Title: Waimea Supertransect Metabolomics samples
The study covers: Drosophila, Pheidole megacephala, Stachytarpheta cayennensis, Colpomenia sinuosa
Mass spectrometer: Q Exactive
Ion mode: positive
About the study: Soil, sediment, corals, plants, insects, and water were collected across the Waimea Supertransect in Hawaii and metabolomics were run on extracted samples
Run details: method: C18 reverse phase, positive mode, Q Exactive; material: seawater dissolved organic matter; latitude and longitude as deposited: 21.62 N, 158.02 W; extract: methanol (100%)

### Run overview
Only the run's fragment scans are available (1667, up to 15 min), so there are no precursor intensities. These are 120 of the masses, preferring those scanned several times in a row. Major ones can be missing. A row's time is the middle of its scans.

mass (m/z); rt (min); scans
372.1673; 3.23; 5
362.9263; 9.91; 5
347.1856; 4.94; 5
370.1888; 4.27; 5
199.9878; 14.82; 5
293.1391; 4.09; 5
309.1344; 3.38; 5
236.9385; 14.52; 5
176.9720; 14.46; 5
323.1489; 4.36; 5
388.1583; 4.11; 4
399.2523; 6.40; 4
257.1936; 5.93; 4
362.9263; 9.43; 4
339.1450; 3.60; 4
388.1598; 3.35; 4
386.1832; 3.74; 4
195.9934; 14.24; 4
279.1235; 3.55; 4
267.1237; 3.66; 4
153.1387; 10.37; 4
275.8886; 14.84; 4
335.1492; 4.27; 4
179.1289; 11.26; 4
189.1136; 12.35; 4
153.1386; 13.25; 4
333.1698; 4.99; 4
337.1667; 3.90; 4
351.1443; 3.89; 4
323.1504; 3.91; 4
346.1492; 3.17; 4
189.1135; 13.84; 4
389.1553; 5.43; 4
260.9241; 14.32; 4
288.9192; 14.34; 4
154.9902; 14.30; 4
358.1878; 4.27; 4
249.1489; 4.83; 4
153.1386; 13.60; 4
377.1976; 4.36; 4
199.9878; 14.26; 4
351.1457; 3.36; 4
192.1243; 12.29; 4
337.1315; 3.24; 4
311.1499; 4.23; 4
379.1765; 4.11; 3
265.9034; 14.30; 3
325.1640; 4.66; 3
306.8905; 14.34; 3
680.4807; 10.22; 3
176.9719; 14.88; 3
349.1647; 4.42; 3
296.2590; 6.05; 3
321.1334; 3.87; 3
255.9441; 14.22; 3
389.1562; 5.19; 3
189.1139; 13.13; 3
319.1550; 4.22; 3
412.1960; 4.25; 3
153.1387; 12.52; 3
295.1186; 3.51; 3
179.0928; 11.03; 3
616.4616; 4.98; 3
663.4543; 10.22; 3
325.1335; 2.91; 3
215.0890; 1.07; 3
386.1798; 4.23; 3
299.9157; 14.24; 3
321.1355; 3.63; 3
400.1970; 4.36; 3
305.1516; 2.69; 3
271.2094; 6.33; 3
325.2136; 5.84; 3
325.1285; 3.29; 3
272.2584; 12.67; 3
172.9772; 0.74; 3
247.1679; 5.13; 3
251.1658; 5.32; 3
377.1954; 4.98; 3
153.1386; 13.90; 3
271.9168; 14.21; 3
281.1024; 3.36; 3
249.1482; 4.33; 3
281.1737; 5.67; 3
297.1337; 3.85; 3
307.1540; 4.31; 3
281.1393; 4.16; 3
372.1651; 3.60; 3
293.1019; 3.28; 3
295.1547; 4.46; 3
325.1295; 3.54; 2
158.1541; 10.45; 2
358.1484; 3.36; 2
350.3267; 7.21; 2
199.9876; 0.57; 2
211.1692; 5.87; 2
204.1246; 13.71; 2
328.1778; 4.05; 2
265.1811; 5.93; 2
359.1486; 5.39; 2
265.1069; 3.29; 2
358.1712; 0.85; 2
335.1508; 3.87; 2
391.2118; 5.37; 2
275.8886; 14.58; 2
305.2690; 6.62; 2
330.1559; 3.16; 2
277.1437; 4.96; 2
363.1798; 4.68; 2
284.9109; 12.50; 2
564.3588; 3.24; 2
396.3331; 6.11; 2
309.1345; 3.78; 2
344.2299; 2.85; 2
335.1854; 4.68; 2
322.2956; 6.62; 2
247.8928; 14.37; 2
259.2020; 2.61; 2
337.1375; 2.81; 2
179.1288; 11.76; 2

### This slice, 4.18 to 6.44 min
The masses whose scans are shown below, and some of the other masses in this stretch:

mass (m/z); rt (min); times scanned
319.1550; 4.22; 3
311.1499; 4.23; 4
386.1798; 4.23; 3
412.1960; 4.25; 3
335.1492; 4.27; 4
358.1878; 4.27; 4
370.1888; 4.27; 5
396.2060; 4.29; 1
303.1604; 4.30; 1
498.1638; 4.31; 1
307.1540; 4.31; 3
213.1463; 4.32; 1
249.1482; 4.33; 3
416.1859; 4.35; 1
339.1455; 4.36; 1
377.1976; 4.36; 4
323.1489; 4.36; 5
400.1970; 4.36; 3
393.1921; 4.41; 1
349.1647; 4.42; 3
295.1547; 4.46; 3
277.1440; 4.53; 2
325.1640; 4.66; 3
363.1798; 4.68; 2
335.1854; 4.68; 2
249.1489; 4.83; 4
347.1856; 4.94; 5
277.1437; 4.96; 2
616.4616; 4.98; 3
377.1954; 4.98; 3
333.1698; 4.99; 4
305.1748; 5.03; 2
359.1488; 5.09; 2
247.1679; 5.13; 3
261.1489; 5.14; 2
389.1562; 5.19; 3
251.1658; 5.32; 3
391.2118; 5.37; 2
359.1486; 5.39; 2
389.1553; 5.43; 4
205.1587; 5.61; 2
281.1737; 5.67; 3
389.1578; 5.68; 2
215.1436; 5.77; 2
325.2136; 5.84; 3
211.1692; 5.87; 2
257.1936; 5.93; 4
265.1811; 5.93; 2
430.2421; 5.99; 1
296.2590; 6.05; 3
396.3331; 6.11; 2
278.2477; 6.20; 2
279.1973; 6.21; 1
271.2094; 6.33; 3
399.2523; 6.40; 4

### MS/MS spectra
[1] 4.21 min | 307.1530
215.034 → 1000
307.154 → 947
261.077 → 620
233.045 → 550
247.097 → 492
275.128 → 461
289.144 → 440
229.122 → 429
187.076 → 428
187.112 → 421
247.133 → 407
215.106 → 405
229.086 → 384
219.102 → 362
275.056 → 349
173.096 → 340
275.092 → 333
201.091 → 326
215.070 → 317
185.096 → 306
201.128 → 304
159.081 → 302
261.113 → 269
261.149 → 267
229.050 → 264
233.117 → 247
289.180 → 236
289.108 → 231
Composition C17H23O5+; not identified further. Estimated probability 0.99.

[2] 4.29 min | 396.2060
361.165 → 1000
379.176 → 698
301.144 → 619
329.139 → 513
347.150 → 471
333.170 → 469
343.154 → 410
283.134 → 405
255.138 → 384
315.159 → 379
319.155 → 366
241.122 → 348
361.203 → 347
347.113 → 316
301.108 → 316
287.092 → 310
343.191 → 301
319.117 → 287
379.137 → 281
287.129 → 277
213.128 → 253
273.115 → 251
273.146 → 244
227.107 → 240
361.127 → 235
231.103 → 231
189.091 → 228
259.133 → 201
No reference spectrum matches. No formula scored well.

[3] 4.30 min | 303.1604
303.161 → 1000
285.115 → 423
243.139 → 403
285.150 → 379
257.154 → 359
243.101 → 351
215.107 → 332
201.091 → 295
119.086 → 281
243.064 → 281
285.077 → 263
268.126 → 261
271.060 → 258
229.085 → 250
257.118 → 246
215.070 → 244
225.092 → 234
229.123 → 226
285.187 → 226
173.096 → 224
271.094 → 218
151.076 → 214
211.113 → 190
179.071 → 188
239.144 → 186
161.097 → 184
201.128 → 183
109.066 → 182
Tentative composition C18H23O4+. Estimated probability 0.61.

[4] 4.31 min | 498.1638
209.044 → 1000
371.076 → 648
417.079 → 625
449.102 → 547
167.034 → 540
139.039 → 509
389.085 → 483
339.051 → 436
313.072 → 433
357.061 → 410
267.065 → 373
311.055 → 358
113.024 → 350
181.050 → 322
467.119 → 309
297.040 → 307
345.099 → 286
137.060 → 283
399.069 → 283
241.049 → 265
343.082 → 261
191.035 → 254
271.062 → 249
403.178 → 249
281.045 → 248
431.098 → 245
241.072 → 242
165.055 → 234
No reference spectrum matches. No formula scored well. Small ions: 113.024 C5H5O3+.

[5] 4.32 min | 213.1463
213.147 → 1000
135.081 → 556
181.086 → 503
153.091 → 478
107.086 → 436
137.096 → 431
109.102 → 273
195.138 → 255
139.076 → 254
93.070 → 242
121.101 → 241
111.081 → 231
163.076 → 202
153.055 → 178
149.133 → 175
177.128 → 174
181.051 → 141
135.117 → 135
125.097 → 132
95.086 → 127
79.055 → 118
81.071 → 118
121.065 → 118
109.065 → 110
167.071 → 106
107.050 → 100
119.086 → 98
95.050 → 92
Tentative composition C10H22NaO3+. Another ion of the same compound would help confirm this.

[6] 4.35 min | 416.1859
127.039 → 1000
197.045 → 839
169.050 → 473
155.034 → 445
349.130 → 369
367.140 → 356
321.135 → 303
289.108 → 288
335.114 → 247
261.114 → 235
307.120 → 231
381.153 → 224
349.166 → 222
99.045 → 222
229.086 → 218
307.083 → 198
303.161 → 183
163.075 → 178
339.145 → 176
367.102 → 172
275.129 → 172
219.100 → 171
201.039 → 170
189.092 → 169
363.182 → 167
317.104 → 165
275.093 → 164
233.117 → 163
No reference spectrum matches. No formula scored well. Small ions: 99.045 C5H7O2+.

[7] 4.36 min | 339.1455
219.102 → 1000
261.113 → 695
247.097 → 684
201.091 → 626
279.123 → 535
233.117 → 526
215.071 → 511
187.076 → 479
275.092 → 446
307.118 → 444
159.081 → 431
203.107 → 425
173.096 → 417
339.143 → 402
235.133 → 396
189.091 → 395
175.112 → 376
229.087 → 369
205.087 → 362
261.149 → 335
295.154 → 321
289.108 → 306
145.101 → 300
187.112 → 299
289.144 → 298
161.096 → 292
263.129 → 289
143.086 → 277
C17H23O7+; most likely C17H22O7 as [M+H]+. No structure assigned. Estimated probability 0.89.

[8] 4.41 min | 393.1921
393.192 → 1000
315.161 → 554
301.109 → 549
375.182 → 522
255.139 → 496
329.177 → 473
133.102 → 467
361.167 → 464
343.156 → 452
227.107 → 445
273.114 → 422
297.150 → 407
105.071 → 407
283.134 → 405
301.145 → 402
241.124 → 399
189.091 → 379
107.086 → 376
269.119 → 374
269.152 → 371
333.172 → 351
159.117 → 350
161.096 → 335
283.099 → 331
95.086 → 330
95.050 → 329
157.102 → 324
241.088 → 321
Tentative composition C21H29O7+. Estimated probability 0.65.
Chance of each structure for C21H28O7 [M+H]+: 0.14 COC1=C(C)C2CC(=O)OC3C(O)C4C(C)CC(O)C(=O)C4(C)C(C1=O)C23C; 0.06 Nothospondin, COC1=C(C)C2CC(=O)OC3CC4C(C)C(O)C(O)C(=O)C4(C)C(C1=O)C32C; 0.80 not listed

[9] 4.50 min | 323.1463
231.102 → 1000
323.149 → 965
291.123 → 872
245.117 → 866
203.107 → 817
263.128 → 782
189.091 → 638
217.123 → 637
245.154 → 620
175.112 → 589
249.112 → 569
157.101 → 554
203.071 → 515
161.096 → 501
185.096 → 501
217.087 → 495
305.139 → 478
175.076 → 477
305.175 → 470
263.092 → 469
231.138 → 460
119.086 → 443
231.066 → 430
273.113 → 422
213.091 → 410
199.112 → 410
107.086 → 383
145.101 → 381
Tentative composition C15H24NaO6+. Another ion of the same compound would help confirm this. Estimated probability 0.84.

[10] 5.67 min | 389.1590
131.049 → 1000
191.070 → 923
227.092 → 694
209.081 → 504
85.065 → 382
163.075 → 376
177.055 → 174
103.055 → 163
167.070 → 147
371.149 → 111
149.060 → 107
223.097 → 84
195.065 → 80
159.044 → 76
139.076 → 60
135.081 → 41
C21H25O7+; most likely C21H24O7 as [M+H]+. No structure assigned. Another ion of the same compound would help confirm this. Estimated probability 0.75.

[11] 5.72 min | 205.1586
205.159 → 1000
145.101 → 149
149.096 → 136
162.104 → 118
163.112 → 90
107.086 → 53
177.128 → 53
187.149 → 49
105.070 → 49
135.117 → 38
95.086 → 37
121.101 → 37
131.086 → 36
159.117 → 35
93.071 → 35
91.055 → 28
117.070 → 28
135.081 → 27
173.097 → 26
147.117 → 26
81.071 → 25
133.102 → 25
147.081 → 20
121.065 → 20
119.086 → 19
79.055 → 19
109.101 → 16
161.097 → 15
Composition C14H21O+; not identified further. Estimated probability 0.99.

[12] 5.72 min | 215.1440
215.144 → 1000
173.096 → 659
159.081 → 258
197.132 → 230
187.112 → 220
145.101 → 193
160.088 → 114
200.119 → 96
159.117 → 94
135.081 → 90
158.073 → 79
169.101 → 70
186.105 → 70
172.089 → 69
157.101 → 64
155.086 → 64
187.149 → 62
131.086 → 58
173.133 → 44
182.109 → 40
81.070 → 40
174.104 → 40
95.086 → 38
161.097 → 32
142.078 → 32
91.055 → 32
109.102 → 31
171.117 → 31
Composition C15H19O+; not identified further. Estimated probability 1.00.

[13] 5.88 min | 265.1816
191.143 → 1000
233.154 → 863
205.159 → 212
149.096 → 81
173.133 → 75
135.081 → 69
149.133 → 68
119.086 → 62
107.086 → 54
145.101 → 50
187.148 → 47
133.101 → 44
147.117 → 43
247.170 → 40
C16H25O3+; most likely C16H24O3 as [M+H]+. No structure assigned. Estimated probability 0.81.

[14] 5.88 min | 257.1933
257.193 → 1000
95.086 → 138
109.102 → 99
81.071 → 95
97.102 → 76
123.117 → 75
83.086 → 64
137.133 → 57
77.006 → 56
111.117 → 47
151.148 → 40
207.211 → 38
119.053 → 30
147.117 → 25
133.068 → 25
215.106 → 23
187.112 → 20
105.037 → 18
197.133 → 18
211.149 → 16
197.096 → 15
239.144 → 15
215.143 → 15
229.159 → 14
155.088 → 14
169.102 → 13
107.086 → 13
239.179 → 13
Composition C15H29OS+; not identified further. Estimated probability 0.95.

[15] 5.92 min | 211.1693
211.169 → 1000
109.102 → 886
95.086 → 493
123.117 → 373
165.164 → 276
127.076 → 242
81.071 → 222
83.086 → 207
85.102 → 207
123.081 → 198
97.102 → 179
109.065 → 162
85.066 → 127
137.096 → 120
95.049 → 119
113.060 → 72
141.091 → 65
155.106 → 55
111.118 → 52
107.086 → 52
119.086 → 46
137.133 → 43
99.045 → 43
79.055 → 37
C13H23O2+; most likely C13H22O2 as [M+H]+. No structure assigned. Estimated probability 0.99.

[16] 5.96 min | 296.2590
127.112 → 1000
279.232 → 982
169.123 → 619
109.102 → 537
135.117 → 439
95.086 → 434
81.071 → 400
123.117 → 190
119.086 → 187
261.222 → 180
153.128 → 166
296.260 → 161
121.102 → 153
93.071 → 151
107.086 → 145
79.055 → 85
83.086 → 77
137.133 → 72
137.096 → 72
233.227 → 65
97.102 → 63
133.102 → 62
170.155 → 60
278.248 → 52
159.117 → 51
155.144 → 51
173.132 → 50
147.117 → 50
Composition C18H34NO2+; not identified further. Estimated probability 0.98.

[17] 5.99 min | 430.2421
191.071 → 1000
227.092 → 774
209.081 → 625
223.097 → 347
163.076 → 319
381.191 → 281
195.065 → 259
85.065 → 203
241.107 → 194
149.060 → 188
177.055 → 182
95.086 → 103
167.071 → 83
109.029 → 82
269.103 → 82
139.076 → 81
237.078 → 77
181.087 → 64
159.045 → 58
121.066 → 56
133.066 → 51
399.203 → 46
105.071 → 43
C21H36NO8+; most likely C21H32O8 as [M+NH4]+. No structure assigned. Estimated probability 0.85.

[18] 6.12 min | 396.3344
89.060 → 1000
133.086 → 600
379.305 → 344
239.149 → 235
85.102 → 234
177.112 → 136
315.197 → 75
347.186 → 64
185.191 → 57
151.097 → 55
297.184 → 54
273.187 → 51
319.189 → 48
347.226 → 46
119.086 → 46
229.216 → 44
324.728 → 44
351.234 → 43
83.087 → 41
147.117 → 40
C20H46NO6+; most likely C20H42O6 as [M+NH4]+. No structure assigned. Estimated probability 0.94. Likely class: Organooxygen compounds.
Chance of each structure for C20H42O6 [M+NH4]+: 0.52 2-[2-[2-[2-(2-decoxyethoxy)ethoxy]ethoxy]ethoxy]ethanol, CCCCCCCCCCOCCOCCOCCOCCOCCO; 0.06 CCCCC(C)CCCCOCCOCCOCCOCCOCCO; 0.05 CCCCCCC(C)CCOCCOCCOCCOCCOCCO; 0.04 CC(C)CCCCCCCOCCOCCOCCOCCOCCO; 0.04 CCCCCC(C)CCCOCCOCCOCCOCCOCCO; 0.29 not listed

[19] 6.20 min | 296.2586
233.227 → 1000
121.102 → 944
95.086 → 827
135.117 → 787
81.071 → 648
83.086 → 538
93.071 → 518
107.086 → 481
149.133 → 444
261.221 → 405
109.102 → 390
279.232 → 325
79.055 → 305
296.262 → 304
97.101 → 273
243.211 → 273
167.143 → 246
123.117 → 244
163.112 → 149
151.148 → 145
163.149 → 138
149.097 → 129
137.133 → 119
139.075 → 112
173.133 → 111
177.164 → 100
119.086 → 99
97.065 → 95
Composition C18H34NO2+; not identified further. Estimated probability 0.98.

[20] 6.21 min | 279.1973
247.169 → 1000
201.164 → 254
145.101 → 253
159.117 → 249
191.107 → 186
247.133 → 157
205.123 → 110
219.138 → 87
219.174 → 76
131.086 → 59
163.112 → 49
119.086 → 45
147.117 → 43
Composition C17H27O3+; not identified further. Estimated probability 1.00.

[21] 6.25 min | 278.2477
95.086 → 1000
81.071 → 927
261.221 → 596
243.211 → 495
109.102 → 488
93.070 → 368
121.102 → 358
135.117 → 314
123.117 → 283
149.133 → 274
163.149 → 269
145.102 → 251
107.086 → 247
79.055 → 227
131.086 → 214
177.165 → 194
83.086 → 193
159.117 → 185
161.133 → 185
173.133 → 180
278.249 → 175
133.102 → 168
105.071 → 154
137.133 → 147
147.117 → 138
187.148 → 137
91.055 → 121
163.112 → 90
Composition C18H32NO+; not identified further. Estimated probability 0.96.

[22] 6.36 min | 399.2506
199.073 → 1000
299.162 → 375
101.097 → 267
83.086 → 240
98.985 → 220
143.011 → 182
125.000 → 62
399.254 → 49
C18H39O7P, seen as [M+H]+. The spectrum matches Tri(butoxyethyl)phosphate, CCCCOCCOP(=O)(OCCOCCCC)OCCOCCCC (MSI level 2).

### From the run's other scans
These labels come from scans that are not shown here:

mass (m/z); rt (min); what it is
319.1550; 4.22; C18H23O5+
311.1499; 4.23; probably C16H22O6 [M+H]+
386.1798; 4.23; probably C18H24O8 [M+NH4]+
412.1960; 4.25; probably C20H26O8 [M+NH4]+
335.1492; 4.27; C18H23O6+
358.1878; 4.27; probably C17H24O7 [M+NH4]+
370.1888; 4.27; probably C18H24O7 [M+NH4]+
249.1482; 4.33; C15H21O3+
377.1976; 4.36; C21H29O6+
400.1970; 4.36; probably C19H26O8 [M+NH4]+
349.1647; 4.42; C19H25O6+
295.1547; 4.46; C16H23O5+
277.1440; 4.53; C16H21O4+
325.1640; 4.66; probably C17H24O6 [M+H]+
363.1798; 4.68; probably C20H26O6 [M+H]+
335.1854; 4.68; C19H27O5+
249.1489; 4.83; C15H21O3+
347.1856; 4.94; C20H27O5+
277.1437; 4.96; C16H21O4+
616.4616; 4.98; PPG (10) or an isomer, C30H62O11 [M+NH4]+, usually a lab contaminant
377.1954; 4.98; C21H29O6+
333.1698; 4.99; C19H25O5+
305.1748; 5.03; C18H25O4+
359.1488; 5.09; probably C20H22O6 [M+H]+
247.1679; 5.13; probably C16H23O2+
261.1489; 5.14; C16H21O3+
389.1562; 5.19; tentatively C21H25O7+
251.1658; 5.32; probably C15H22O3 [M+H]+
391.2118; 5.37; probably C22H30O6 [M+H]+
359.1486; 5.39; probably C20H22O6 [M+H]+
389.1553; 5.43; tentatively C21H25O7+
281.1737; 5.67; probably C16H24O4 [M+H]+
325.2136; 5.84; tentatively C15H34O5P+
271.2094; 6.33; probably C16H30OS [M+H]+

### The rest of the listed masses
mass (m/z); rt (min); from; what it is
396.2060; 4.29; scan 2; unknown
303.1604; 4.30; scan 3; tentatively C18H23O4+
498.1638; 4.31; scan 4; unknown
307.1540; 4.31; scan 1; C17H23O5+
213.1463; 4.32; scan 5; tentatively C10H22NaO3+
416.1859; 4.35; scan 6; unknown
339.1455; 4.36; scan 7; probably C17H22O7 [M+H]+
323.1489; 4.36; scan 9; tentatively C15H24NaO6+
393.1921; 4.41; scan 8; tentatively C21H29O7+
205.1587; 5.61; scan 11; C14H21O+
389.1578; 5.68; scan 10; probably C21H24O7 [M+H]+
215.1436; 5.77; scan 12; C15H19O+
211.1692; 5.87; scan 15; probably C13H22O2 [M+H]+
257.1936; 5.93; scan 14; C15H29OS+
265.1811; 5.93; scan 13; probably C16H24O3 [M+H]+
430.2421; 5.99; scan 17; probably C21H32O8 [M+NH4]+
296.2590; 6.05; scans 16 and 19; C18H34NO2+
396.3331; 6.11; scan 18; probably C20H42O6 [M+NH4]+
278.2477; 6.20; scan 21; C18H32NO+
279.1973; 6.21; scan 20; C17H27O3+
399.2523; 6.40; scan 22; putatively Tri(butoxyethyl)phosphate, C18H39O7P [M+H]+, usually a lab contaminant